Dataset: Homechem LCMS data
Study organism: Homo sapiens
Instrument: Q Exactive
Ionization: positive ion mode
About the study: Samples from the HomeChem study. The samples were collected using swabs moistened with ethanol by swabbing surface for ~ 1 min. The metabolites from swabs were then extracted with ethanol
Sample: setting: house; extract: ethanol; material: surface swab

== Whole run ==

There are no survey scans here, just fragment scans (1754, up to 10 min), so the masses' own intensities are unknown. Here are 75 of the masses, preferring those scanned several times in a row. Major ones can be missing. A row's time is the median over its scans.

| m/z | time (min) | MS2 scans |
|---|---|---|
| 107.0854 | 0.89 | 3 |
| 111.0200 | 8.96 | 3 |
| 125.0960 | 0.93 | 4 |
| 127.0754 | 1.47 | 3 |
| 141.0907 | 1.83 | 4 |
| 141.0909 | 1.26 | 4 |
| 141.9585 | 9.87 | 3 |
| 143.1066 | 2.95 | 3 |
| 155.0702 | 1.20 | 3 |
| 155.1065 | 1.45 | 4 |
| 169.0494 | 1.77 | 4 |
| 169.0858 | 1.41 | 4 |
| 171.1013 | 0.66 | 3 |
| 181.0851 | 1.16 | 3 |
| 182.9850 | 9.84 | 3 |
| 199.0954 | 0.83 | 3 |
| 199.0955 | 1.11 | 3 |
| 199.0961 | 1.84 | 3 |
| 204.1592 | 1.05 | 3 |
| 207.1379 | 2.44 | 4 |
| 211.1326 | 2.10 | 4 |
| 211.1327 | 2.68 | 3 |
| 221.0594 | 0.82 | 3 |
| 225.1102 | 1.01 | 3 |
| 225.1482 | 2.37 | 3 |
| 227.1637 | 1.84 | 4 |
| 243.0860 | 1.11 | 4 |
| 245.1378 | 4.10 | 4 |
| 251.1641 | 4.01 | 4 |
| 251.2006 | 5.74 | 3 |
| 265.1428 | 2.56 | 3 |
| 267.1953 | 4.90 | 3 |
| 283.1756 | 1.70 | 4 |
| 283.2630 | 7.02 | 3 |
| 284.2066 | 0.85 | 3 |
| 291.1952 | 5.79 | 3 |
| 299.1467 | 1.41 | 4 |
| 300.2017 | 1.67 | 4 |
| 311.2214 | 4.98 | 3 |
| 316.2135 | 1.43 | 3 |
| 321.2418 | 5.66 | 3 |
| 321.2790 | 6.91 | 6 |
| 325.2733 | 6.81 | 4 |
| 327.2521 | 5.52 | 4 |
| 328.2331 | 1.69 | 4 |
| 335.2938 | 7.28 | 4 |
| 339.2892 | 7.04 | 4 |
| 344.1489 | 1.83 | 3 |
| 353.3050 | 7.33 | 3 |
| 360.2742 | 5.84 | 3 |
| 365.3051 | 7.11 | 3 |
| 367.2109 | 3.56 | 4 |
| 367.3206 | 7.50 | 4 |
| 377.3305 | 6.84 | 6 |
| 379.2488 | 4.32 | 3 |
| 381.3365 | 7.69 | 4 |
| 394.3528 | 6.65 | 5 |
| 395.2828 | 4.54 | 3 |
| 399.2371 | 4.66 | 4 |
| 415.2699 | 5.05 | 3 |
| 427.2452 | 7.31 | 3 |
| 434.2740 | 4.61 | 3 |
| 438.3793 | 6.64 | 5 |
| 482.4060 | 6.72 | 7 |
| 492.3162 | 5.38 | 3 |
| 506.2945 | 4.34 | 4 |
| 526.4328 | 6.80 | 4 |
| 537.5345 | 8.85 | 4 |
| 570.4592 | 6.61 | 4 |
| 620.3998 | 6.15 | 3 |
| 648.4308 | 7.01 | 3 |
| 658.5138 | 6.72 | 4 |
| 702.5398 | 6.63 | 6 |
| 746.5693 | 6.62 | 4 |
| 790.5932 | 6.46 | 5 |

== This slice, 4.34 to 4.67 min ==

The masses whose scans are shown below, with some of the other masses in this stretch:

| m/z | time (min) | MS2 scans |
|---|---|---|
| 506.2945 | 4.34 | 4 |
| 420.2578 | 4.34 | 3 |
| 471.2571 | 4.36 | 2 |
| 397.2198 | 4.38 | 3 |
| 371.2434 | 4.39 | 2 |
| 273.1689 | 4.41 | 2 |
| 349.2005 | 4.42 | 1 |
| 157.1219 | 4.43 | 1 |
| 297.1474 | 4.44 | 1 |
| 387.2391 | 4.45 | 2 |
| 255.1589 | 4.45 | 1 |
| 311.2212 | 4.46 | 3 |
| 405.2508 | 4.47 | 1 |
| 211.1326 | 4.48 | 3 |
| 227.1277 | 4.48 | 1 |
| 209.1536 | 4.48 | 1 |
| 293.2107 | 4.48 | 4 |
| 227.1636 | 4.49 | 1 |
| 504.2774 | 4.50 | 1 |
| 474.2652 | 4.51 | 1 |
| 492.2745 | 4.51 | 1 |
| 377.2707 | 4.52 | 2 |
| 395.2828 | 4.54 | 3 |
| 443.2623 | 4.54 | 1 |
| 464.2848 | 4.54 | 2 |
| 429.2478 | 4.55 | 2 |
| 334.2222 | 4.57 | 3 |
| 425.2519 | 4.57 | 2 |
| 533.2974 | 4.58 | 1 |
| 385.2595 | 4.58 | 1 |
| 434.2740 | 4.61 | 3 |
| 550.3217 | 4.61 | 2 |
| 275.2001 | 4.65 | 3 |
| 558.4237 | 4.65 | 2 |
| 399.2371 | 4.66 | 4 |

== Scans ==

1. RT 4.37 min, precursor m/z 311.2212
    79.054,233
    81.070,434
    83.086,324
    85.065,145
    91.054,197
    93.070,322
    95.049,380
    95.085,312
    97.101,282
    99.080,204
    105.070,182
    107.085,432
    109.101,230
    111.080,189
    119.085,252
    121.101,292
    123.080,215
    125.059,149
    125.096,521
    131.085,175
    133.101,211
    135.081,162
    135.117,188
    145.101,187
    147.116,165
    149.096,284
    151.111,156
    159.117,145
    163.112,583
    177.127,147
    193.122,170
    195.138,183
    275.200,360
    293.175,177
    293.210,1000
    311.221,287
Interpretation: Ion formula C18H31O4+; adduct and structure open.
Fragment ions:
- 311.221 = C18H31O4+ (precursor)
- 293.210 = C18H29O3+ (H2O lost)
- 275.200 = C18H27O2+ (2 H2O lost)
- 195.138 = C12H19O2+
- 193.122 = C12H17O2+
- 177.127 = C12H17O+
- 163.112 = C11H15O+
- 159.117 = C12H15+
- 151.111 = C10H15O+
- 149.096 = C10H13O+
- 147.116 = C11H15+
- 145.101 = C11H13+
- 135.117 = C10H15+
- 131.085 = C10H11+
- 125.059 = C7H9O2+
- 119.085 = C9H11+
- 111.080 = C7H11O+
- 109.101 = C8H13+
- 107.085 = C8H11+
- 105.070 = C8H9+
- 99.080 = C6H11O+
- 97.101 = C7H13+
- 95.085 = C7H11+
- 95.049 = C6H7O+
- 93.070 = C7H9+
- 91.054 = C7H7+
- 85.065 = C5H9O+
- 83.086 = C6H11+
- 81.070 = C6H9+
- 79.054 = C6H7+

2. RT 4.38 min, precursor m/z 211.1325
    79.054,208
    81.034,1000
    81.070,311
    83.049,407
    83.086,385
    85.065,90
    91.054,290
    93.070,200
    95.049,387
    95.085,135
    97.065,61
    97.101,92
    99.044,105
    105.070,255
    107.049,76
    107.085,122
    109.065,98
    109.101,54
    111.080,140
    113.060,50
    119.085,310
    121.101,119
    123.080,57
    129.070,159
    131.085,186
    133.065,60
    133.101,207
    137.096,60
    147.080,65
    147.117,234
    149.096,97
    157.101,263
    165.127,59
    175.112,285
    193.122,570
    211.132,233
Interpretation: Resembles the [M+H-H2O]+ spectrum of Brassylic acid (O=C(O)CCCCCCCCCCCC(=O)O, m/z 227.1642); the precursor differs by -CH4. 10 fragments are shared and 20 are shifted. That gives C12H19O3+. The formula is firmer than the structure.
Fragment ions:
- 211.132 = C12H19O3+ (precursor)
- 193.122 = C12H17O2+ (H2O lost)
- 175.112 = C12H15O+ (2 H2O lost)
- 165.127 = C11H17O+ (CH2O2 lost)
- 157.101 = C12H13+ (3 H2O lost)
- 147.117 = C11H15+ (CH2O2 + H2O lost)
- 131.085 = C10H11+
- 129.070 = C10H9+
- 119.085 = C9H11+ (C3H8O3 lost)
- 113.060 = C6H9O2+ (C6H10O lost)
- 111.080 = C7H11O+
- 109.101 = C8H13+
- 109.065 = C7H9O+
- 107.085 = C8H11+
- 105.070 = C8H9+
- 99.044 = C5H7O2+
- 97.101 = C7H13+
- 97.065 = C6H9O+
- 95.085 = C7H11+
- 95.049 = C6H7O+
- 93.070 = C7H9+
- 91.054 = C7H7+
- 85.065 = C5H9O+
- 83.086 = C6H11+
- 83.049 = C5H7O+
- 81.070 = C6H9+
- 81.034 = C5H5O+
- 79.054 = C6H7+

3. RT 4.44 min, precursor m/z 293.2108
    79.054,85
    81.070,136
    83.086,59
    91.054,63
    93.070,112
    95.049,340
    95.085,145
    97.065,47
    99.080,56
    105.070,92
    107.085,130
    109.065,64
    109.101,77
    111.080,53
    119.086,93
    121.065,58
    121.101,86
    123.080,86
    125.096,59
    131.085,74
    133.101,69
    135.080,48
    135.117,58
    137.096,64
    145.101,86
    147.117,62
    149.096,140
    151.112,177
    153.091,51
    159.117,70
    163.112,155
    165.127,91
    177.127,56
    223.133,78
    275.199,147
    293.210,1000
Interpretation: Ion formula C18H29O3+; adduct and structure open.
Fragment ions:
- 293.210 = C18H29O3+ (precursor)
- 275.199 = C18H27O2+ (H2O lost)
- 223.133 = C13H19O3+ (C5H10 lost)
- 177.127 = C12H17O+
- 165.127 = C11H17O+
- 163.112 = C11H15O+
- 159.117 = C12H15+
- 153.091 = C9H13O2+
- 151.112 = C10H15O+
- 149.096 = C10H13O+
- 147.117 = C11H15+
- 145.101 = C11H13+
- 137.096 = C9H13O+
- 135.117 = C10H15+
- 131.085 = C10H11+
- 121.065 = C8H9O+
- 119.086 = C9H11+
- 111.080 = C7H11O+
- 109.101 = C8H13+
- 109.065 = C7H9O+
- 107.085 = C8H11+
- 105.070 = C8H9+
- 99.080 = C6H11O+
- 97.065 = C6H9O+
- 95.085 = C7H11+
- 95.049 = C6H7O+
- 93.070 = C7H9+
- 91.054 = C7H7+
- 83.086 = C6H11+
- 81.070 = C6H9+
- 79.054 = C6H7+

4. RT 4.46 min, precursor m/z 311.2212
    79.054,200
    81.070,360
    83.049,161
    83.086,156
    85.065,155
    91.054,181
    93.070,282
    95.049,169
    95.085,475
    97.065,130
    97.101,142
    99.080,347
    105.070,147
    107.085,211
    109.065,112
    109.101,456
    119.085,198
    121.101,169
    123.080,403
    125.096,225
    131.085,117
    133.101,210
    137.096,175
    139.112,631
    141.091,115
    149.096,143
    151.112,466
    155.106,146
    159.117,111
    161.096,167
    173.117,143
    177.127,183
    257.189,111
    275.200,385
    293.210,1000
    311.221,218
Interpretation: Ion formula C18H31O4+; adduct and structure open.
Fragment ions:
- 311.221 = C18H31O4+ (precursor)
- 293.210 = C18H29O3+ (H2O lost)
- 275.200 = C18H27O2+ (2 H2O lost)
- 257.189 = C18H25O+ (3 H2O lost)
- 177.127 = C12H17O+
- 173.117 = C9H17O3+
- 161.096 = C11H13O+
- 159.117 = C12H15+
- 155.106 = C9H15O2+
- 151.112 = C10H15O+
- 149.096 = C10H13O+
- 141.091 = C8H13O2+
- 139.112 = C9H15O+
- 137.096 = C9H13O+
- 131.085 = C10H11+
- 119.085 = C9H11+
- 109.101 = C8H13+
- 109.065 = C7H9O+
- 107.085 = C8H11+
- 105.070 = C8H9+
- 99.080 = C6H11O+
- 97.101 = C7H13+
- 97.065 = C6H9O+
- 95.085 = C7H11+
- 95.049 = C6H7O+
- 93.070 = C7H9+
- 91.054 = C7H7+
- 85.065 = C5H9O+
- 83.086 = C6H11+
- 83.049 = C5H7O+
- 81.070 = C6H9+
- 79.054 = C6H7+

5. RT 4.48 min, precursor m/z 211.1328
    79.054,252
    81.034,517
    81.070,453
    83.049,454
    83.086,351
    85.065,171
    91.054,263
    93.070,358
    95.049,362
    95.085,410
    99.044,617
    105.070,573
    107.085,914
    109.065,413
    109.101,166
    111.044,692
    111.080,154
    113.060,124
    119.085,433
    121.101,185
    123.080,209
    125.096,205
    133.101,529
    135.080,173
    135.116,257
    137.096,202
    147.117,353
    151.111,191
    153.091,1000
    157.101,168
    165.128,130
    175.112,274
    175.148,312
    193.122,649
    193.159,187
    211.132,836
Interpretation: Ion C12H19O3+, likely [M+H]+ of C12H18O3; structure open.
Fragment ions:
- 211.132 = C12H19O3+ (precursor)
- 193.122 = C12H17O2+ (H2O lost)
- 175.112 = C12H15O+ (2 H2O lost)
- 165.128 = C11H17O+ (CH2O2 lost)
- 157.101 = C12H13+ (3 H2O lost)
- 153.091 = C9H13O2+ (C3H6O lost)
- 151.111 = C10H15O+ (C2H4O2 lost)
- 147.117 = C11H15+ (CH2O2 + H2O lost)
- 137.096 = C9H13O+ (C3H6O2 lost)
- 135.116 = C10H15+ (C2H4O3 lost)
- 119.085 = C9H11+ (C3H8O3 lost)
- 113.060 = C6H9O2+ (C6H10O lost)
- 111.080 = C7H11O+
- 111.044 = C6H7O2+
- 109.101 = C8H13+
- 109.065 = C7H9O+
- 107.085 = C8H11+
- 105.070 = C8H9+
- 99.044 = C5H7O2+
- 95.085 = C7H11+
- 95.049 = C6H7O+
- 93.070 = C7H9+
- 91.054 = C7H7+
- 85.065 = C5H9O+
- 83.086 = C6H11+
- 83.049 = C5H7O+
- 81.070 = C6H9+
- 81.034 = C5H5O+
- 79.054 = C6H7+

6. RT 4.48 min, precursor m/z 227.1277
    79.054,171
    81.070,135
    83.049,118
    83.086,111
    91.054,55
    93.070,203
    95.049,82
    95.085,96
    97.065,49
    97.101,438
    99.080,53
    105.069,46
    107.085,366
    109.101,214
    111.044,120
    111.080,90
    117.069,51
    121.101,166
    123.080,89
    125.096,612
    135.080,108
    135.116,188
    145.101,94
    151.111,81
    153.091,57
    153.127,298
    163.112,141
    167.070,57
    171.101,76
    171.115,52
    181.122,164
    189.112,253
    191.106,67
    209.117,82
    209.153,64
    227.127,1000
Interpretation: Ion formula C12H19O4+; adduct and structure open.
Fragment ions:
- 227.127 = C12H19O4+ (precursor)
- 209.117 = C12H17O3+ (H2O lost)
- 191.106 = C12H15O2+ (2 H2O lost)
- 189.112 = C9H17O4+ (C3H2 lost)
- 181.122 = C11H17O2+ (CH2O2 lost)
- 171.101 = C9H15O3+ (C3H4O lost)
- 167.070 = C9H11O3+ (C3H8O lost)
- 163.112 = C11H15O+ (CH2O2 + H2O lost)
- 153.127 = C10H17O+ (C2H2O3 lost)
- 153.091 = C9H13O2+ (C3H6O2 lost)
- 151.111 = C10H15O+ (C2H4O3 lost)
- 145.101 = C11H13+
- 135.116 = C10H15+ (C2H4O4 lost)
- 117.069 = C9H9+
- 111.080 = C7H11O+
- 111.044 = C6H7O2+
- 109.101 = C8H13+
- 107.085 = C8H11+
- 105.069 = C8H9+
- 99.080 = C6H11O+
- 97.101 = C7H13+
- 97.065 = C6H9O+
- 95.085 = C7H11+
- 95.049 = C6H7O+
- 93.070 = C7H9+
- 91.054 = C7H7+
- 83.086 = C6H11+
- 83.049 = C5H7O+
- 81.070 = C6H9+
- 79.054 = C6H7+

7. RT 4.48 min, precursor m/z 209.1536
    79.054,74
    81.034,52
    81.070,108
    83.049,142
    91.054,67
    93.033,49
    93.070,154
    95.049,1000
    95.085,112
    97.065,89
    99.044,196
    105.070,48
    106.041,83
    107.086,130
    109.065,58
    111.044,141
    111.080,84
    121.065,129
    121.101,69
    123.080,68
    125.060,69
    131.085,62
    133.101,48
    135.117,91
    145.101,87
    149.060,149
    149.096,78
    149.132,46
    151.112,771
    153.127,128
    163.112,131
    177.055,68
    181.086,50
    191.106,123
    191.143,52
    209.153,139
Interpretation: Ion formula C13H21O2+; adduct and structure open.
Fragment ions:
- 209.153 = C13H21O2+ (precursor)
- 191.143 = C13H19O+ (H2O lost)
- 163.112 = C11H15O+ (C2H6O lost)
- 153.127 = C10H17O+ (C3H4O lost)
- 151.112 = C10H15O+ (C3H6O lost)
- 149.132 = C11H17+ (C2H4O2 lost)
- 149.096 = C10H13O+ (C3H8O lost)
- 145.101 = C11H13+
- 135.117 = C10H15+ (C3H6O2 lost)
- 131.085 = C10H11+
- 125.060 = C7H9O2+ (C6H12 lost)
- 121.065 = C8H9O+ (C5H12O lost)
- 111.080 = C7H11O+ (C6H10O lost)
- 111.044 = C6H7O2+ (C7H14 lost)
- 109.065 = C7H9O+
- 107.086 = C8H11+
- 105.070 = C8H9+
- 99.044 = C5H7O2+
- 97.065 = C6H9O+
- 95.085 = C7H11+
- 95.049 = C6H7O+
- 93.070 = C7H9+
- 93.033 = C6H5O+
- 91.054 = C7H7+
- 83.049 = C5H7O+
- 81.070 = C6H9+
- 81.034 = C5H5O+
- 79.054 = C6H7+

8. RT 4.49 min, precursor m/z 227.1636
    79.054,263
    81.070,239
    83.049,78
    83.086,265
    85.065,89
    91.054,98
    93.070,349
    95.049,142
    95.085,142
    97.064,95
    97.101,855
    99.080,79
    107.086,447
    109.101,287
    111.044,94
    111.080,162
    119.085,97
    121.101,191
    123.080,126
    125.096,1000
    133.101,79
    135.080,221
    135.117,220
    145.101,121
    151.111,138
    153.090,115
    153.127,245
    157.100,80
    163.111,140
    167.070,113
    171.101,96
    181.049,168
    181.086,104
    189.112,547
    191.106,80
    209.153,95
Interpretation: Ion formula C13H23O3+; adduct and structure open.
Fragment ions:
- 209.153 = C13H21O2+ (H2O lost)
- 171.101 = C9H15O3+ (C4H8 lost)
- 163.111 = C11H15O+
- 157.100 = C12H13+
- 153.127 = C10H17O+ (C3H6O2 lost)
- 153.090 = C9H13O2+ (C4H10O lost)
- 151.111 = C10H15O+ (C3H8O2 lost)
- 145.101 = C11H13+
- 135.117 = C10H15+ (C3H8O3 lost)
- 119.085 = C9H11+
- 111.080 = C7H11O+
- 111.044 = C6H7O2+
- 109.101 = C8H13+
- 107.086 = C8H11+
- 99.080 = C6H11O+
- 97.101 = C7H13+
- 97.064 = C6H9O+
- 95.085 = C7H11+
- 95.049 = C6H7O+
- 93.070 = C7H9+
- 91.054 = C7H7+
- 85.065 = C5H9O+
- 83.086 = C6H11+
- 83.049 = C5H7O+
- 81.070 = C6H9+
- 79.054 = C6H7+

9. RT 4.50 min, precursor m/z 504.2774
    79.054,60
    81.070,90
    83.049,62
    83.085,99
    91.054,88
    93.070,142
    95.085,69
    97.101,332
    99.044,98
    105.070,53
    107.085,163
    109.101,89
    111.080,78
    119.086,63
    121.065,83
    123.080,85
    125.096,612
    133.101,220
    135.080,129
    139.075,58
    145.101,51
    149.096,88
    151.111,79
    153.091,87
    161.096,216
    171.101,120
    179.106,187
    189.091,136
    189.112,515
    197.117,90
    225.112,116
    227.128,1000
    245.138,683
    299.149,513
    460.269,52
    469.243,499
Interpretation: Best ion formula, uncertain: C24H42NO10+. This scan alone may not settle the call.
Fragment ions:
- 469.243 = C24H37O9+ (H2O + NH3 lost)
- 299.149 = C15H23O6+
- 245.138 = C12H21O5+
- 227.128 = C12H19O4+
- 225.112 = C12H17O4+
- 197.117 = C11H17O3+
- 189.112 = C9H17O4+
- 189.091 = C12H13O2+
- 179.106 = C11H15O2+
- 171.101 = C9H15O3+
- 161.096 = C11H13O+
- 153.091 = C9H13O2+
- 151.111 = C10H15O+
- 149.096 = C10H13O+
- 145.101 = C11H13+
- 139.075 = C8H11O2+
- 121.065 = C8H9O+
- 119.086 = C9H11+
- 111.080 = C7H11O+
- 109.101 = C8H13+
- 107.085 = C8H11+
- 105.070 = C8H9+
- 99.044 = C5H7O2+
- 97.101 = C7H13+
- 95.085 = C7H11+
- 93.070 = C7H9+
- 91.054 = C7H7+
- 83.085 = C6H11+
- 83.049 = C5H7O+
- 81.070 = C6H9+
- 79.054 = C6H7+

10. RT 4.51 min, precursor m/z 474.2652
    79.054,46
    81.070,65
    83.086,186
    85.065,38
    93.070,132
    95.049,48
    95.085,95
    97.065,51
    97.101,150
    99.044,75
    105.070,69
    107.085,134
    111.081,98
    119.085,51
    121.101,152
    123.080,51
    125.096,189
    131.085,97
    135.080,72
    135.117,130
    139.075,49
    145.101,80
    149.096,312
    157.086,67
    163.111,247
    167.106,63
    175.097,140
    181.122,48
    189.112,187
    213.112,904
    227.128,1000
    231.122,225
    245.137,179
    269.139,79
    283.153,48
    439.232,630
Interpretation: Small ions: 157.086 C8H13O3+, 145.101 C11H13+, 135.117 C10H15+, 131.085 C10H11+, 119.085 C9H11+, 111.081 C7H11O+, 107.085 C8H11+, 105.070 C8H9+, 97.101 C7H13+, 97.065 C6H9O+, 95.085 C7H11+, 93.070 C7H9+, 83.086 C6H11+, 81.070 C6H9+. No confident formula. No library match.

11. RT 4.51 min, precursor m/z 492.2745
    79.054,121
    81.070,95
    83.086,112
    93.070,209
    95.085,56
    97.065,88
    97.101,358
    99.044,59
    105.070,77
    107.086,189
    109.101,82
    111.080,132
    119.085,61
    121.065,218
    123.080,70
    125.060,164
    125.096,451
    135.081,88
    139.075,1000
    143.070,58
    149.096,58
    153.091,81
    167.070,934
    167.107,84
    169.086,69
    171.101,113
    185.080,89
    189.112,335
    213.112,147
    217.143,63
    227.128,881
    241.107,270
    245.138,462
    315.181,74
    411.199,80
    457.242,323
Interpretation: Tentative formulas, best first: C30H38NO5+ 0.83. Under C30H38NO5+: peaks explained: 245.138 C12H21O5+, 241.107 C12H17O5+, 227.128 C12H19O4+, 217.143 C11H21O4+, 213.112 C11H17O4+, 189.112 C9H17O4+, 185.080 C9H13O4+, 171.101 C9H15O3+, 169.086 C9H13O3+, 167.107 C10H15O2+, 167.070 C9H11O3+, 153.091 C9H13O2+, 149.096 C10H13O+, 143.070 C7H11O3+, 139.075 C8H11O2+, 125.060 C7H9O2+, 121.065 C8H9O+, 119.085 C9H11+, 111.080 C7H11O+, 109.101 C8H13+, 107.086 C8H11+, 105.070 C8H9+, 99.044 C5H7O2+, 97.101 C7H13+, 97.065 C6H9O+, 95.085 C7H11+, 93.070 C7H9+, 83.086 C6H11+, 81.070 C6H9+, 79.054 C6H7+. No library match.

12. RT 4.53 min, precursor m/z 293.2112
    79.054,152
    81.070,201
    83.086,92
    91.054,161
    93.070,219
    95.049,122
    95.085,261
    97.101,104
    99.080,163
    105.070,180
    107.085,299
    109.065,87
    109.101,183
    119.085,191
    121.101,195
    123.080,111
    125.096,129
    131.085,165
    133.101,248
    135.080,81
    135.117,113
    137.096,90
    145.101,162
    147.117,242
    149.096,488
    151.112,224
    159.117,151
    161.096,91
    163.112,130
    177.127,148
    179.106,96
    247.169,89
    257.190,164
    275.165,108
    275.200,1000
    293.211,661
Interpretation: Ion formula C18H29O3+; adduct and structure open. Likely class: Fatty Acyls.
Fragment ions:
- 293.211 = C18H29O3+ (precursor)
- 275.200 = C18H27O2+ (H2O lost)
- 257.190 = C18H25O+ (2 H2O lost)
- 247.169 = C16H23O2+ (C2H6O lost)
- 179.106 = C11H15O2+
- 177.127 = C12H17O+
- 163.112 = C11H15O+
- 161.096 = C11H13O+
- 159.117 = C12H15+
- 151.112 = C10H15O+
- 149.096 = C10H13O+
- 147.117 = C11H15+
- 145.101 = C11H13+
- 137.096 = C9H13O+
- 135.117 = C10H15+
- 131.085 = C10H11+
- 119.085 = C9H11+
- 109.101 = C8H13+
- 109.065 = C7H9O+
- 107.085 = C8H11+
- 105.070 = C8H9+
- 99.080 = C6H11O+
- 97.101 = C7H13+
- 95.085 = C7H11+
- 95.049 = C6H7O+
- 93.070 = C7H9+
- 91.054 = C7H7+
- 83.086 = C6H11+
- 81.070 = C6H9+
- 79.054 = C6H7+

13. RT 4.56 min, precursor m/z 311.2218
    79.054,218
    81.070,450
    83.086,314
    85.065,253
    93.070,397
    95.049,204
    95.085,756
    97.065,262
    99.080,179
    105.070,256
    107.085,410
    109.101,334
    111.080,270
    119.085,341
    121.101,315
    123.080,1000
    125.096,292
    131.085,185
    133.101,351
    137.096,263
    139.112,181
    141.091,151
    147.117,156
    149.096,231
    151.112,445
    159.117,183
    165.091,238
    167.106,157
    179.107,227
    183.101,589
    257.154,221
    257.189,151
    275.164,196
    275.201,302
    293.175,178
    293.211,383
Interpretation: Ion formula C18H31O4+; adduct and structure open.
Fragment ions:
- 293.211 = C18H29O3+ (H2O lost)
- 275.201 = C18H27O2+ (2 H2O lost)
- 257.189 = C18H25O+ (3 H2O lost)
- 183.101 = C10H15O3+
- 179.107 = C11H15O2+
- 167.106 = C10H15O2+
- 165.091 = C10H13O2+
- 159.117 = C12H15+
- 151.112 = C10H15O+
- 149.096 = C10H13O+
- 147.117 = C11H15+
- 141.091 = C8H13O2+
- 139.112 = C9H15O+
- 137.096 = C9H13O+
- 131.085 = C10H11+
- 119.085 = C9H11+
- 111.080 = C7H11O+
- 109.101 = C8H13+
- 107.085 = C8H11+
- 105.070 = C8H9+
- 99.080 = C6H11O+
- 97.065 = C6H9O+
- 95.085 = C7H11+
- 95.049 = C6H7O+
- 93.070 = C7H9+
- 85.065 = C5H9O+
- 83.086 = C6H11+
- 81.070 = C6H9+
- 79.054 = C6H7+

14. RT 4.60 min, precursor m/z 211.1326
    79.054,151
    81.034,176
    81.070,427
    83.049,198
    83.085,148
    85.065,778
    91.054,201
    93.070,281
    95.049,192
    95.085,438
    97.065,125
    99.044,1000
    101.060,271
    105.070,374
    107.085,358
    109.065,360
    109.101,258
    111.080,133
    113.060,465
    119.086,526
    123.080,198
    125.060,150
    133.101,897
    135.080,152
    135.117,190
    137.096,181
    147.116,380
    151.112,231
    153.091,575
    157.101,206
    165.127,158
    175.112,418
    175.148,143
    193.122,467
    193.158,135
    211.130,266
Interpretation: Ion formula C12H19O3+; adduct and structure open.
Fragment ions:
- 193.122 = C12H17O2+ (H2O lost)
- 175.112 = C12H15O+ (2 H2O lost)
- 165.127 = C11H17O+ (CH2O2 lost)
- 157.101 = C12H13+ (3 H2O lost)
- 153.091 = C9H13O2+ (C3H6O lost)
- 151.112 = C10H15O+ (C2H4O2 lost)
- 147.116 = C11H15+ (CH2O2 + H2O lost)
- 137.096 = C9H13O+ (C3H6O2 lost)
- 135.117 = C10H15+ (C2H4O3 lost)
- 125.060 = C7H9O2+ (C5H10O lost)
- 119.086 = C9H11+ (C3H8O3 lost)
- 113.060 = C6H9O2+ (C6H10O lost)
- 111.080 = C7H11O+
- 109.101 = C8H13+
- 109.065 = C7H9O+
- 107.085 = C8H11+
- 105.070 = C8H9+
- 101.060 = C5H9O2+
- 99.044 = C5H7O2+
- 97.065 = C6H9O+
- 95.085 = C7H11+
- 95.049 = C6H7O+
- 93.070 = C7H9+
- 91.054 = C7H7+
- 85.065 = C5H9O+
- 83.085 = C6H11+
- 83.049 = C5H7O+
- 81.070 = C6H9+
- 81.034 = C5H5O+
- 79.054 = C6H7+

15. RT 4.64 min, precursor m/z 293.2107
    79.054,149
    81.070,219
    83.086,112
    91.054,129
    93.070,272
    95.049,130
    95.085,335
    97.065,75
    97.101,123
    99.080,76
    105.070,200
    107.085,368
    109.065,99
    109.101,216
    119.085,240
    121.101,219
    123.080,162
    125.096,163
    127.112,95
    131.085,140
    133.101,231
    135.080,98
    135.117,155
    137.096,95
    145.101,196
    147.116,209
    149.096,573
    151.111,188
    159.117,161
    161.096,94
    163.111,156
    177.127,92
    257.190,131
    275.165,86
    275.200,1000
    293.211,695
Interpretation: Ion formula C18H29O3+; adduct and structure open. Likely class: Fatty Acyls.
Fragment ions:
- 293.211 = C18H29O3+ (precursor)
- 275.200 = C18H27O2+ (H2O lost)
- 257.190 = C18H25O+ (2 H2O lost)
- 177.127 = C12H17O+
- 163.111 = C11H15O+
- 161.096 = C11H13O+
- 159.117 = C12H15+
- 151.111 = C10H15O+
- 149.096 = C10H13O+
- 147.116 = C11H15+
- 145.101 = C11H13+
- 137.096 = C9H13O+
- 135.117 = C10H15+
- 131.085 = C10H11+
- 127.112 = C8H15O+
- 119.085 = C9H11+
- 109.101 = C8H13+
- 109.065 = C7H9O+
- 107.085 = C8H11+
- 105.070 = C8H9+
- 99.080 = C6H11O+
- 97.101 = C7H13+
- 97.065 = C6H9O+
- 95.085 = C7H11+
- 95.049 = C6H7O+
- 93.070 = C7H9+
- 91.054 = C7H7+
- 83.086 = C6H11+
- 81.070 = C6H9+
- 79.054 = C6H7+

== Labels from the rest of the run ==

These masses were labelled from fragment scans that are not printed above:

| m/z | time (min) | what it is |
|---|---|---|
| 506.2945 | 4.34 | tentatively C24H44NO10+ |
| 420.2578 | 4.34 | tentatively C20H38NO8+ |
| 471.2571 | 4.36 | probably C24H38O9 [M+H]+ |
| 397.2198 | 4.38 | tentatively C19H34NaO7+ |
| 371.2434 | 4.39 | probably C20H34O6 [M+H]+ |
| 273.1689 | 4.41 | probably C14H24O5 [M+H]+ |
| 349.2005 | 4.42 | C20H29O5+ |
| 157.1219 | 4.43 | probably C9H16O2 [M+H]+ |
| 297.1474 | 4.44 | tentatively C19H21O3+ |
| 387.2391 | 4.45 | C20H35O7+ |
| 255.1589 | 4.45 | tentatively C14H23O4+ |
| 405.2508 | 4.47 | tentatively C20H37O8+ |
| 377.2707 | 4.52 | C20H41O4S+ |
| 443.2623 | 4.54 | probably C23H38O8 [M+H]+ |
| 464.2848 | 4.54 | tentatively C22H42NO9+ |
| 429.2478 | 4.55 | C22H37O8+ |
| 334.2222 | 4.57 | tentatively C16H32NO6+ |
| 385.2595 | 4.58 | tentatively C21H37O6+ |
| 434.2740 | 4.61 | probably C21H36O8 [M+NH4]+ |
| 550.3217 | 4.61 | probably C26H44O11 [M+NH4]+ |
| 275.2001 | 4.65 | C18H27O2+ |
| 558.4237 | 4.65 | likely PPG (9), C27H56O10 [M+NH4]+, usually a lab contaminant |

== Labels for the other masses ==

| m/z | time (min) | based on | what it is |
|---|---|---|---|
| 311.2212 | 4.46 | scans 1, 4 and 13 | C18H31O4+ |
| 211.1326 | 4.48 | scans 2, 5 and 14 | probably C12H18O3 [M+H]+ |
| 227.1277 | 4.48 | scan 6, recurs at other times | C12H19O4+ (perhaps background, or a peak's tail) |
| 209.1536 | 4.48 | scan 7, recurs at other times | C13H21O2+ (perhaps background, or a peak's tail) |
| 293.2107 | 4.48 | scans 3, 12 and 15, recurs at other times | C18H29O3+ (perhaps background, or a peak's tail) |
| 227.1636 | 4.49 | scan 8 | C13H23O3+ |
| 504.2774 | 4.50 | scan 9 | tentatively C24H42NO10+ |
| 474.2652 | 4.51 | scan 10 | unassigned |
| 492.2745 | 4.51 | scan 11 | unassigned |
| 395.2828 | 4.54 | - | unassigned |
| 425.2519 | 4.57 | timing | probably [M+H-H2O]+ of the molecule that gives 443.2623 (C23H38O8) |
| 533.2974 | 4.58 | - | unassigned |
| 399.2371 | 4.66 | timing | probably [M+H-H2O]+ of the molecule that gives 434.2740 (C21H36O8) |

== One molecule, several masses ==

- At 4.54 min, 2 masses probably come from one molecule, C23H38O8: 443.2623 [M+H]+ and 425.2519 [M+H-H2O]+.
- At 4.61 min, 2 masses probably come from one molecule, C21H36O8: 434.2740 [M+NH4]+ and 399.2371 [M+H-H2O]+.